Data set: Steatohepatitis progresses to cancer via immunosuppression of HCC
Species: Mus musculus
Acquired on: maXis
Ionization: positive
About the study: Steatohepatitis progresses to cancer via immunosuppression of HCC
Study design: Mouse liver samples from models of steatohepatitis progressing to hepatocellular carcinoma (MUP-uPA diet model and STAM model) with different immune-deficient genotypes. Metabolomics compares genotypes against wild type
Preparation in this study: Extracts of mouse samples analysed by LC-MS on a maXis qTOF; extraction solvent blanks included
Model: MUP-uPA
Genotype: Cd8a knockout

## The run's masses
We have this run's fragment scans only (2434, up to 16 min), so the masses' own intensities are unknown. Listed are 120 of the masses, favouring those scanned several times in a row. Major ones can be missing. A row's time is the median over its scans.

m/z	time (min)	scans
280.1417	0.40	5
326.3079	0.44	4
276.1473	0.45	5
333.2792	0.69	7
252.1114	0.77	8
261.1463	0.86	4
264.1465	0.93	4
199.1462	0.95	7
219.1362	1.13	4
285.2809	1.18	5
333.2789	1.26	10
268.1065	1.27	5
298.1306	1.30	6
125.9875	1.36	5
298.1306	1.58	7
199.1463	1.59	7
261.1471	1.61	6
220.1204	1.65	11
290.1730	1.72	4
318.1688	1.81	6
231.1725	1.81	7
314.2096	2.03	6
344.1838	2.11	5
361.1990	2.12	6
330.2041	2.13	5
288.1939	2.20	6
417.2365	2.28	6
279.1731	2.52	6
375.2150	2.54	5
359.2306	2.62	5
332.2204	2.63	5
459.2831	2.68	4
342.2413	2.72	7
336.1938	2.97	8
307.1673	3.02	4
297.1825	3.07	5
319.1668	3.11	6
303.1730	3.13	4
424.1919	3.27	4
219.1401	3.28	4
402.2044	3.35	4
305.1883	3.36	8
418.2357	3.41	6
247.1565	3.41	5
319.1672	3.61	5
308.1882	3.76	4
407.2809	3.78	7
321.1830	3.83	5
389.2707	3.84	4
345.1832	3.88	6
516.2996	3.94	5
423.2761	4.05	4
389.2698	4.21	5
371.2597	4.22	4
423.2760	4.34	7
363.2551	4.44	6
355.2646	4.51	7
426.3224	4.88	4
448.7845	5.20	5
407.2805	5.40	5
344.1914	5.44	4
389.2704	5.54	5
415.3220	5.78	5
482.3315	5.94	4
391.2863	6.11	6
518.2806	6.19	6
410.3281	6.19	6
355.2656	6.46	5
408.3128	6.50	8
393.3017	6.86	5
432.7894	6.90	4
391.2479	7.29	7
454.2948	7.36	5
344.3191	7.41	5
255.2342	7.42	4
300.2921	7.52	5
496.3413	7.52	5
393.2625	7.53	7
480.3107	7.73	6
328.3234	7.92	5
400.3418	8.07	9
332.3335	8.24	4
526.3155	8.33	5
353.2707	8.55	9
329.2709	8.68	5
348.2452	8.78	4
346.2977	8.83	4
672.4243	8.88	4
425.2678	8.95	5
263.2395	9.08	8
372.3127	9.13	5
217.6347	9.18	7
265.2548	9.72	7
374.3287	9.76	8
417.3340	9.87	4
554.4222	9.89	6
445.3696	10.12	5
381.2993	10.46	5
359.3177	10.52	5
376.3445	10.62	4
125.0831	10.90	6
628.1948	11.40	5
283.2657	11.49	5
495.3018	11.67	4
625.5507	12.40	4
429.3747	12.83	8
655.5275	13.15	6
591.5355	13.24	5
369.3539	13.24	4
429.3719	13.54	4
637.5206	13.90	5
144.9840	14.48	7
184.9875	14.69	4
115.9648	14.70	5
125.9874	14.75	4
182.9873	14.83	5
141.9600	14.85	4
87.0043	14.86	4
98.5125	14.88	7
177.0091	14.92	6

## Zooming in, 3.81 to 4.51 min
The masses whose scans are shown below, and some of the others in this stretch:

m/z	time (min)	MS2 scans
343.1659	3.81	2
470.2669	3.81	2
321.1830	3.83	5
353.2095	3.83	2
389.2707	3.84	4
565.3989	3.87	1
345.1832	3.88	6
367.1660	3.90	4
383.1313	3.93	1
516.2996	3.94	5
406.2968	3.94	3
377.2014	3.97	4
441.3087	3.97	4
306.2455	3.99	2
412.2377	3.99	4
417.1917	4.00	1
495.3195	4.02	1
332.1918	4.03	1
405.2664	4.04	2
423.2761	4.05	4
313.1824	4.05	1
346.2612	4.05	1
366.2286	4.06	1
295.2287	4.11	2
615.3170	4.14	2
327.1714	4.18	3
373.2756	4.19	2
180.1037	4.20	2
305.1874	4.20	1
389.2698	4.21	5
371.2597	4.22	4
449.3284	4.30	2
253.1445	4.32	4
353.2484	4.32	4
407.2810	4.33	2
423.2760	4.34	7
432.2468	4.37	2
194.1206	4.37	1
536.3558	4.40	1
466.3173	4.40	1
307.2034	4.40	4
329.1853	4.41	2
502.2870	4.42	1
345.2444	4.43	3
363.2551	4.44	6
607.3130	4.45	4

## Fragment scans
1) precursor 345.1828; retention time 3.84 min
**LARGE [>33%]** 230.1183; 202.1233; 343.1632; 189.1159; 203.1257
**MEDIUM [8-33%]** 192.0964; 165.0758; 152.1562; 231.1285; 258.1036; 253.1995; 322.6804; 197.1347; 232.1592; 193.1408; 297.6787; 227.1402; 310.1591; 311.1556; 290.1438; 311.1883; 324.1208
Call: Best ion formula, uncertain: C19H25N2O4+. This scan alone may not settle the call. Estimated probability 0.81.
Ranked candidates for C19H24N2O4 [M+H]+: CC(C)C(NC(=O)C=Cc1ccccc1)C(=O)N1CCCC1C(=O)O 0.12; O=C(O)C1CCCN1C(=O)C1CCCN1C(=O)CCc1ccccc1 (in silico) 0.05; none of these 0.83
Fragment ions: 230.1183 = C14H16NO2+; 227.1402 = C11H19N2O3+; 202.1233 = C13H16NO+; 197.1347 = C15H17+

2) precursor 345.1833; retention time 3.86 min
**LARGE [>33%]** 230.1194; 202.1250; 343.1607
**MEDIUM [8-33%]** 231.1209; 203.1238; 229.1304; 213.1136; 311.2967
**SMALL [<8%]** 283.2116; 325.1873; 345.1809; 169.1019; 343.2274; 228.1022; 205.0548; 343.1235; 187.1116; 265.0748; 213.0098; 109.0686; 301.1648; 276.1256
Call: C19H25N2O4+; most likely C19H24N2O4 as [M+H]+. No structure assigned. Estimated probability 0.81.
Fragment ions: 345.1809 = precursor; 276.1256 = C15H18NO4+ (loss of C4H7N); 230.1194 = C14H16NO2+; 228.1022 = C14H14NO2+; 213.1136 = C11H17O4+; 202.1250 = C13H16NO+; 187.1116 = C13H15O+; 169.1019 = C13H13+

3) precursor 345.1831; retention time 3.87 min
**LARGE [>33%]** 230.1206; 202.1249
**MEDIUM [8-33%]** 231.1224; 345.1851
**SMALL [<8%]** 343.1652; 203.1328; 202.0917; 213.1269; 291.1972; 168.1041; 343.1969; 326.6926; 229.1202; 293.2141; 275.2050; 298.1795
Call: Best ion formula, uncertain: C19H25N2O4+. Estimated probability 0.82.
Ranked candidates for C19H24N2O4 [M+H]+: CC(C)C(NC(=O)C=Cc1ccccc1)C(=O)N1CCCC1C(=O)O 0.16; O=C(O)C1CCCN1C(=O)C1CCCN1C(=O)CCc1ccccc1 (in silico) 0.07; none of these 0.77
Fragment ions: 345.1851 = precursor; 230.1206 = C14H16NO2+; 229.1202 = C10H17N2O4+; 202.1249 = C13H16NO+; 168.1041 = C9H14NO2+

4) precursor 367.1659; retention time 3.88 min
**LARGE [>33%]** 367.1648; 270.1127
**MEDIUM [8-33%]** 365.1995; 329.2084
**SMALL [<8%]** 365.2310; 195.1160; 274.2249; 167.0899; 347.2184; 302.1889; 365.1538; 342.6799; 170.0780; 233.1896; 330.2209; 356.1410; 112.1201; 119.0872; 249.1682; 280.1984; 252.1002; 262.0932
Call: Appears at about the same time as scan 2, and together they fit one molecule, C19H24N2O4, as [M+H]+ there and [M+Na]+ here. So this ion is probably C19H24N2NaO4+.
Fragment ions: 367.1648 = precursor; 252.1002 = C14H15NNaO2+; 170.0780 = C6H13NNaO3+; 119.0872 = C9H11+

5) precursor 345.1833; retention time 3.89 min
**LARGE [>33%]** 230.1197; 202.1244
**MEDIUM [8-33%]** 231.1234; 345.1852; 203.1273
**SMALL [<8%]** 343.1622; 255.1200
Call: C19H25N2O4+; most likely C19H24N2O4 as [M+H]+. No structure assigned. Estimated probability 0.72.
Ranked candidates for C19H24N2O4 [M+H]+: CC(C)C(NC(=O)C=Cc1ccccc1)C(=O)N1CCCC1C(=O)O 0.16; O=C(O)C1CCCN1C(=O)C1CCCN1C(=O)CCc1ccccc1 (in silico) 0.07; none of these 0.77
Fragment ions: 345.1852 = precursor; 230.1197 = C14H16NO2+; 202.1244 = C13H16NO+

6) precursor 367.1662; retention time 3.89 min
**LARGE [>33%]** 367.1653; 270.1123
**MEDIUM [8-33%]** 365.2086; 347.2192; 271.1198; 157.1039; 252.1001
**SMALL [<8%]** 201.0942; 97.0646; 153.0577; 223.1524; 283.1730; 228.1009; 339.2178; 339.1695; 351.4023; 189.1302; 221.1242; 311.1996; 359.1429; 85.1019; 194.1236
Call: Comes out with scan 2, and together they fit one molecule, C19H24N2O4, as [M+H]+ there and [M+Na]+ here. So this ion is probably C19H24N2NaO4+.
Fragment ions: 367.1653 = precursor; 339.1695 = C18H24N2NaO3+ (loss of CO); 283.1730 = C19H23O2+ (loss of HN2NaO2); 252.1001 = C14H15NNaO2+; 201.0942 = C13H13O2+; 189.1302 = C13H17O+; 157.1039 = C12H13+; 85.1019 = C6H13+

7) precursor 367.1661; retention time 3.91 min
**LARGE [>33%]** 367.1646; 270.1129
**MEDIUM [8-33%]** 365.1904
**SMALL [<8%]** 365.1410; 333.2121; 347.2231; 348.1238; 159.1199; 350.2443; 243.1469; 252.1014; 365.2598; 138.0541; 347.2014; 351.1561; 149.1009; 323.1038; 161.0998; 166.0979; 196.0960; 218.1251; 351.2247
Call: Comes out with scan 2, and together they fit one molecule, C19H24N2O4, as [M+H]+ there and [M+Na]+ here. So this ion is probably C19H24N2NaO4+.

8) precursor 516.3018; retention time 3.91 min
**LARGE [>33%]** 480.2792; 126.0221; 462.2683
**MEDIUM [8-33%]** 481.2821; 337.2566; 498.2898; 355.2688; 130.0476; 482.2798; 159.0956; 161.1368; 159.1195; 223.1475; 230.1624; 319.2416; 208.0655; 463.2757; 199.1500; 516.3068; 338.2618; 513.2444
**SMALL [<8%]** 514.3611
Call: [M+H]+ of C26H45NO7S; best candidate, uncertain: taurohyocholic acid, CC(CCC(=O)NCCS(=O)(=O)O)C1CCC2C3C(O)C(O)C4CC(O)CCC4(C)C3CCC12C. Estimated probability 0.54. Likely class: Steroids and steroid derivatives.
Ranked candidates for C26H45NO7S [M+H]+: taurohyocholic acid, CC(CCC(=O)NCCS(=O)(=O)O)C1CCC2C3C(O)C(O)C4CC(O)CCC4(C)C3CCC12C 0.54; CC(CCC(=O)NCCS(=O)(=O)O)C1CCC2C3CC(O)C4CC(O)CCC4(C)C3CC(O)C12C 0.07; CC(CCC(=O)NCCS(=O)(=O)O)C1CCC2C3(O)CCC4CC(O)CCC4(C)C3CC(O)C12C 0.05; none of these 0.34
Fragment ions: 516.3068 = precursor; 498.2898 = C26H44NO6S+ (loss of H2O); 480.2792 = C26H42NO5S+ (loss of 2 H2O); 463.2757 = C23H43O7S+ (loss of C3H3N); 462.2683 = C26H40NO4S+ (loss of 3 H2O); 319.2416 = C24H31+; 223.1475 = C17H19+; 208.0655 = C7H14NO4S+; 199.1500 = C15H19+; 161.1368 = C9H21S+; 126.0221 = C2H8NO3S+

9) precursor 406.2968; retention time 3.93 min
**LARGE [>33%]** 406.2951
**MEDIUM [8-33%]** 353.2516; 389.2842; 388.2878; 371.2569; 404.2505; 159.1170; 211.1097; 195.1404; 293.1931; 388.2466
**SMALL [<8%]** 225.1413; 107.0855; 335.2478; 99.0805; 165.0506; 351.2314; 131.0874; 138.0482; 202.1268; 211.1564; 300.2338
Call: Best ion formula, uncertain: C24H40NO4+. Estimated probability 0.86.
Ranked candidates for C24H36O4 [M+NH4]+: 3,12-Diketocholanic acid, CC(CCC(=O)O)C1CCC2C3CCC4CC(=O)CCC4(C)C3CC(=O)C12C 0.07; 3,7-Diketocholanic acid, CC(CCC(=O)O)C1CCC2C3C(=O)CC4CC(=O)CCC4(C)C3CCC12C 0.04; C=C1C(=O)OCC1C1CCC2(O)C3CCC4CC(O)CCC4(C)C3CCC12C 0.04; none of these 0.85
Fragment ions: 406.2951 = precursor; 388.2878 = C24H38NO3+ (loss of H2O); 371.2569 = C24H35O3+ (loss of H2O + NH3); 353.2516 = C24H33O2+ (loss of 2 H2O + NH3); 300.2338 = C20H30NO+; 293.1931 = C21H25O+; 195.1404 = C12H19O2+; 159.1170 = C12H15+; 131.0874 = C10H11+; 107.0855 = C8H11+; 99.0805 = C6H11O+

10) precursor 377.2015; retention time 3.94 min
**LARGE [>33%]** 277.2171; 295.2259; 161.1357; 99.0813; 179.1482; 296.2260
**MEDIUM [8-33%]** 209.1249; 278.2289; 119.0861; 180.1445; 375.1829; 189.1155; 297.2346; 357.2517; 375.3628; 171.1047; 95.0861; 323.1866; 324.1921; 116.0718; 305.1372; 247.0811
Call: Precursor loses HPO3 to 297.2346. By mass alone: 116.0718 C5H10NO2+. Formula: undetermined. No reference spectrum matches.

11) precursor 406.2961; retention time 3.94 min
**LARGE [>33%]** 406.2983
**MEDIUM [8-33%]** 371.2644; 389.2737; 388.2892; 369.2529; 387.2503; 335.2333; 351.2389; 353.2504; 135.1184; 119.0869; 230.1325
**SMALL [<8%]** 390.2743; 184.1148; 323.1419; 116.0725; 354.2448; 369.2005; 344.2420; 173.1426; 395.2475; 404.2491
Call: Composition C24H40NO4+; not identified further. Estimated probability 0.97.
Ranked candidates for C24H36O4 [M+NH4]+: 3,12-Diketocholanic acid, CC(CCC(=O)O)C1CCC2C3CCC4CC(=O)CCC4(C)C3CC(=O)C12C 0.25; C=C1C(=O)OCC1C1CCC2(O)C3CCC4CC(O)CCC4(C)C3CCC12C 0.09; 7alpha-hydroxy-3-oxochol-4-en-24-oate, CC(CCC(=O)O)C1CCC2C3C(O)CC4=CC(=O)CCC4(C)C3CCC12C 0.07; 3,6-Diketocholanic acid, CC(CCC(=O)O)C1CCC2C3CC(=O)C4CC(=O)CCC4(C)C3CCC12C 0.03; none of these 0.56
Fragment ions: 406.2983 = precursor; 389.2737 = C24H37O4+ (loss of NH3); 388.2892 = C24H38NO3+ (loss of H2O); 371.2644 = C24H35O3+ (loss of H2O + NH3); 354.2448 = C23H32NO2+; 353.2504 = C24H33O2+ (loss of 2 H2O + NH3); 184.1148 = C13H14N+; 135.1184 = C10H15+; 119.0869 = C9H11+; 116.0725 = C5H10NO2+

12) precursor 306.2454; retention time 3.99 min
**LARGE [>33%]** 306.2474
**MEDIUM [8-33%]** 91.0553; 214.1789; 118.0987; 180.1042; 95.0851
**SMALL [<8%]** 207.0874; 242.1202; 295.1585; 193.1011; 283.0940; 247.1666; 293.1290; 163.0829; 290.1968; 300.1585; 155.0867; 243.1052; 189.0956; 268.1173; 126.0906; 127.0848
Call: Best ion formula, uncertain: C19H32NO2+.

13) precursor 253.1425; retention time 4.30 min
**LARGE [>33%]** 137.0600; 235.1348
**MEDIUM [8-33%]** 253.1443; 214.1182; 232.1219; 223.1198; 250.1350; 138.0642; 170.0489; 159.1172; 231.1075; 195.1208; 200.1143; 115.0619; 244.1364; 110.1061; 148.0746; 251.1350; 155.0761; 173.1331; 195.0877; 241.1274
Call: Composition C14H21O4+; not identified further. This scan alone may not settle the call.

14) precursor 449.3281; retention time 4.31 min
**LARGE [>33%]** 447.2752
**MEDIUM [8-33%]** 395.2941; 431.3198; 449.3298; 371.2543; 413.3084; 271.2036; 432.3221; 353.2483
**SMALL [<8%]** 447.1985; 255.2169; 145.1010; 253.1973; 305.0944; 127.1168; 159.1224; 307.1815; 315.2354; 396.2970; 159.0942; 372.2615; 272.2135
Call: Best ion formula, uncertain: C27H45O5+.

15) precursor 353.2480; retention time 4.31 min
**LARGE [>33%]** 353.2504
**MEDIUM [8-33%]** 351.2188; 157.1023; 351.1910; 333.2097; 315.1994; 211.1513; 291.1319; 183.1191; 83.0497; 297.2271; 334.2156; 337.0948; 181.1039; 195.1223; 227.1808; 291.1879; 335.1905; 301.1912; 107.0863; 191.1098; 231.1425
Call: Best ion formula, uncertain: C24H33O2+. This scan alone may not settle the call.

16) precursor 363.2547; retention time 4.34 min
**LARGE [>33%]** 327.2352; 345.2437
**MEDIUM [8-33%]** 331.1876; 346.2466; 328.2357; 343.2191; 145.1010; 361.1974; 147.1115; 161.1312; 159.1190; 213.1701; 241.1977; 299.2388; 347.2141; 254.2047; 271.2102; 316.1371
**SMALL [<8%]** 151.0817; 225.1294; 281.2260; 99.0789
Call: Composition C22H35O4+; not identified further. Estimated probability 0.99.
Fragment ions: 345.2437 = C22H33O3+ (loss of H2O); 327.2352 = C22H31O2+ (loss of 2 H2O); 299.2388 = C21H31O+ (loss of CH2O2 + H2O); 281.2260 = C21H29+; 271.2102 = C19H27O+ (loss of C3H8O3); 241.1977 = C18H25+; 159.1190 = C12H15+; 145.1010 = C11H13+

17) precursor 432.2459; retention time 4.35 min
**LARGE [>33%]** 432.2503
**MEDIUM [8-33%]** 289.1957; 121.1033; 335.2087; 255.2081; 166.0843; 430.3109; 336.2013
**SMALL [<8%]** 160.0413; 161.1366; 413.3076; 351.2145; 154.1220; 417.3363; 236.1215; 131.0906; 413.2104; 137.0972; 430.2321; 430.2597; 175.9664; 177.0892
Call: C21H35N3NaO5+; most likely C21H35N3O5 as [M+Na]+. No structure assigned. This ion alone may not settle the call. Estimated probability 0.83.
Fragment ions: 432.2503 = precursor; 351.2145 = C18H32NaO5+ (loss of C3H3N3); 236.1215 = C15H14N3+; 160.0413 = C9H6NO2+; 137.0972 = C9H13O+; 121.1033 = C9H13+

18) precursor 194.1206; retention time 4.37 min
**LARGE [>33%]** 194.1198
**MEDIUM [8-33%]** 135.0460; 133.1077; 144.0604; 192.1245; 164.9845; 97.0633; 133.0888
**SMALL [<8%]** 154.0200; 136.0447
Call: Best ion formula, uncertain: C11H16NO2+. This scan alone may not settle the call.

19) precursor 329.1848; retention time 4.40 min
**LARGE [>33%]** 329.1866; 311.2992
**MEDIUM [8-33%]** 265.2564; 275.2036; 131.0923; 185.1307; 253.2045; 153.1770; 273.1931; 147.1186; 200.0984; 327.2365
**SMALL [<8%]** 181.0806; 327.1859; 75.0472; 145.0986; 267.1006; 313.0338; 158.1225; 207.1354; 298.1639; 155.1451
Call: Best ion formula, uncertain: C17H26N2NaO3+. This ion alone may not settle the call.

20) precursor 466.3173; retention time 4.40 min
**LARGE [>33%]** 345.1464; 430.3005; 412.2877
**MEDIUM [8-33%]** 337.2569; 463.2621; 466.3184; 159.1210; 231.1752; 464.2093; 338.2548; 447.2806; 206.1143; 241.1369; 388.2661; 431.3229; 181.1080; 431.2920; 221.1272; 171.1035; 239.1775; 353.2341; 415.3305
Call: Best ion formula, uncertain: C26H44NO6+.

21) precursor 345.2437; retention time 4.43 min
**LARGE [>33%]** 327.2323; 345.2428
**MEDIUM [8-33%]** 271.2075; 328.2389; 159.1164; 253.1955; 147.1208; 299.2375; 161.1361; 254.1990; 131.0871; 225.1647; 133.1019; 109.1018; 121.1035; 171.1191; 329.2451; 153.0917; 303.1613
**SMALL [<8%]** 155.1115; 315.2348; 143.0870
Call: Composition C22H33O3+; not identified further. Estimated probability 1.00.
Fragment ions: 345.2428 = precursor; 327.2323 = C22H31O2+ (loss of H2O); 315.2348 = C21H31O2+ (loss of CH2O); 299.2375 = C21H31O+ (loss of CH2O2); 271.2075 = C19H27O+ (loss of C3H6O2); 253.1955 = C19H25+ (loss of C3H8O3); 225.1647 = C17H21+; 171.1191 = C13H15+; 159.1164 = C12H15+; 153.0917 = C9H13O2+; 143.0870 = C11H11+; 133.1019 = C10H13+; 131.0871 = C10H11+; 121.1035 = C9H13+; 109.1018 = C8H13+

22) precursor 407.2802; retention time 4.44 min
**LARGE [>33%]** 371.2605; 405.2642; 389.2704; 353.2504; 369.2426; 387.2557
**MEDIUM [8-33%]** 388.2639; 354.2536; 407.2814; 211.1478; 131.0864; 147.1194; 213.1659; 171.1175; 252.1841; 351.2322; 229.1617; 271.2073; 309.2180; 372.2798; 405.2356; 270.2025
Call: C24H39O5+; most likely C24H38O5 as [M+H]+. No structure assigned. Estimated probability 0.85.
Ranked candidates for C24H38O5 [M+H]+: 3-Dehydrocholic acid, CC(CCC(=O)O)C1CCC2C3C(O)CC4CC(=O)CCC4(C)C3CC(O)C12C 0.11; 3alpha,6beta,7beta-Trihydroxy-5beta-chol-22-en-24-oic Acid, CC(C=CC(=O)O)C1CCC2C3C(O)C(O)C4CC(O)CCC4(C)C3CCC12C 0.04; 3alpha,12beta-Dihydroxy-11-oxo-5beta-cholan-24-oic Acid, CC(CCC(=O)O)C1CCC2C3CCC4CC(O)CCC4(C)C3C(=O)C(O)C12C 0.04; none of these 0.81
Fragment ions: 407.2814 = precursor; 389.2704 = C24H37O4+ (loss of H2O); 371.2605 = C24H35O3+ (loss of 2 H2O); 353.2504 = C24H33O2+ (loss of 3 H2O); 271.2073 = C19H27O+; 229.1617 = C16H21O+; 213.1659 = C16H21+; 211.1478 = C16H19+; 171.1175 = C13H15+; 147.1194 = C11H15+; 131.0864 = C10H11+

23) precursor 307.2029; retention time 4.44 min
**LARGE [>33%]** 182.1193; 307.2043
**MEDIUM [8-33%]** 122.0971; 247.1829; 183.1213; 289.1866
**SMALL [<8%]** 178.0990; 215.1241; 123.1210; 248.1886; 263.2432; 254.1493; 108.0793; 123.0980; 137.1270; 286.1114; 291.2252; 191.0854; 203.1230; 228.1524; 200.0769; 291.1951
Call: C17H27N2O3+; most likely C17H26N2O3 as [M+H]+. No structure assigned. This scan alone may not settle the call. Estimated probability 0.75.
Fragment ions: 307.2043 = precursor; 247.1829 = C15H23N2O+ (loss of C2H4O2); 182.1193 = C10H16NO2+; 122.0971 = C8H12N+

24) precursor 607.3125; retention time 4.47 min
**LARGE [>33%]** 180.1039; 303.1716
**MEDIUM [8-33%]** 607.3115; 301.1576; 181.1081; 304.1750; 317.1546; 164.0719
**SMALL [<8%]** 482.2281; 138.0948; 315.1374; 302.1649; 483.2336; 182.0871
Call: C33H43N4O7+; most likely C33H42N4O7 as [M+H]+. No structure assigned. Estimated probability 0.86.
Fragment ions: 607.3115 = precursor; 483.2336 = C30H31N2O4+; 482.2281 = C26H32N3O6+; 180.1039 = C10H14NO2+; 164.0719 = C9H10NO2+

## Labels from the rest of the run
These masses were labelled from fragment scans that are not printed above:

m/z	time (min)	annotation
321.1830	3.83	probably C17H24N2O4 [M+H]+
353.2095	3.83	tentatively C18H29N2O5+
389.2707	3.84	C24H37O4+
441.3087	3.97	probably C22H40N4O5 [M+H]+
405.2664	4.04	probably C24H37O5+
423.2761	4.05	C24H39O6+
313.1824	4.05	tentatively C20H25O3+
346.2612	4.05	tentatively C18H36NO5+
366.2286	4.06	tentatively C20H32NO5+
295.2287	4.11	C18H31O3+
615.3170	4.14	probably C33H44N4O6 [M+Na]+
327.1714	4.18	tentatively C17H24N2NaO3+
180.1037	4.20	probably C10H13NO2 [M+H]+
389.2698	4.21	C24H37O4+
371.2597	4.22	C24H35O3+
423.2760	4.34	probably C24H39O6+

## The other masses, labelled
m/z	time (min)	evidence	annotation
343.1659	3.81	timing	probably [M+Na]+ of the molecule that gives 321.1830 (C17H24N2O4)
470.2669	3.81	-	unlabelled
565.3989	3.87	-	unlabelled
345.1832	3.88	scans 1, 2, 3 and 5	probably C19H24N2O4 [M+H]+
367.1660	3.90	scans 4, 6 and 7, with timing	probably [M+Na]+ of the molecule that gives 345.1832 (C19H24N2O4)
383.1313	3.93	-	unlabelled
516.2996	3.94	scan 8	tentatively taurohyocholic acid, C26H45NO7S [M+H]+
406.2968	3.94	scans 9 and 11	tentatively C24H40NO4+
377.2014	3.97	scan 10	unlabelled
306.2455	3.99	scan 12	tentatively C19H32NO2+
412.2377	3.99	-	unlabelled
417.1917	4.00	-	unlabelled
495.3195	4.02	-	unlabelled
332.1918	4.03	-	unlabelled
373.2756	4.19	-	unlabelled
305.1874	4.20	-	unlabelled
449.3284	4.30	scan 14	tentatively C27H45O5+
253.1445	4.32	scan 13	probably C14H21O4+
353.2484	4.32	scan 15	tentatively C24H33O2+
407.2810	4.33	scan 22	probably C24H38O5 [M+H]+
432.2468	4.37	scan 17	probably C21H35N3O5 [M+Na]+
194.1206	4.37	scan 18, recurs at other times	tentatively C11H16NO2+ (perhaps background, or a peak's tail)
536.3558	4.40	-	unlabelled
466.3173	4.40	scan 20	tentatively C26H44NO6+
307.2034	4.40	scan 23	probably C17H26N2O3 [M+H]+
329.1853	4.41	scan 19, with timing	probably [M+Na]+ of the molecule that gives 307.2034 (C17H26N2O3)
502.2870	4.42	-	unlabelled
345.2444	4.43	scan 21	C22H33O3+
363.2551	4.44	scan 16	C22H35O4+
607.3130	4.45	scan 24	probably C33H42N4O7 [M+H]+

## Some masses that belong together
- At 3.83 min, 2 masses probably come from one molecule, C17H24N2O4: 321.1830 [M+H]+ and 343.1659 [M+Na]+.
- At 3.88 min, 2 masses probably come from one molecule, C19H24N2O4: 345.1832 [M+H]+ and 367.1660 [M+Na]+.
- At 4.40 min, 2 masses probably come from one molecule, C17H26N2O3: 307.2034 [M+H]+ and 329.1853 [M+Na]+.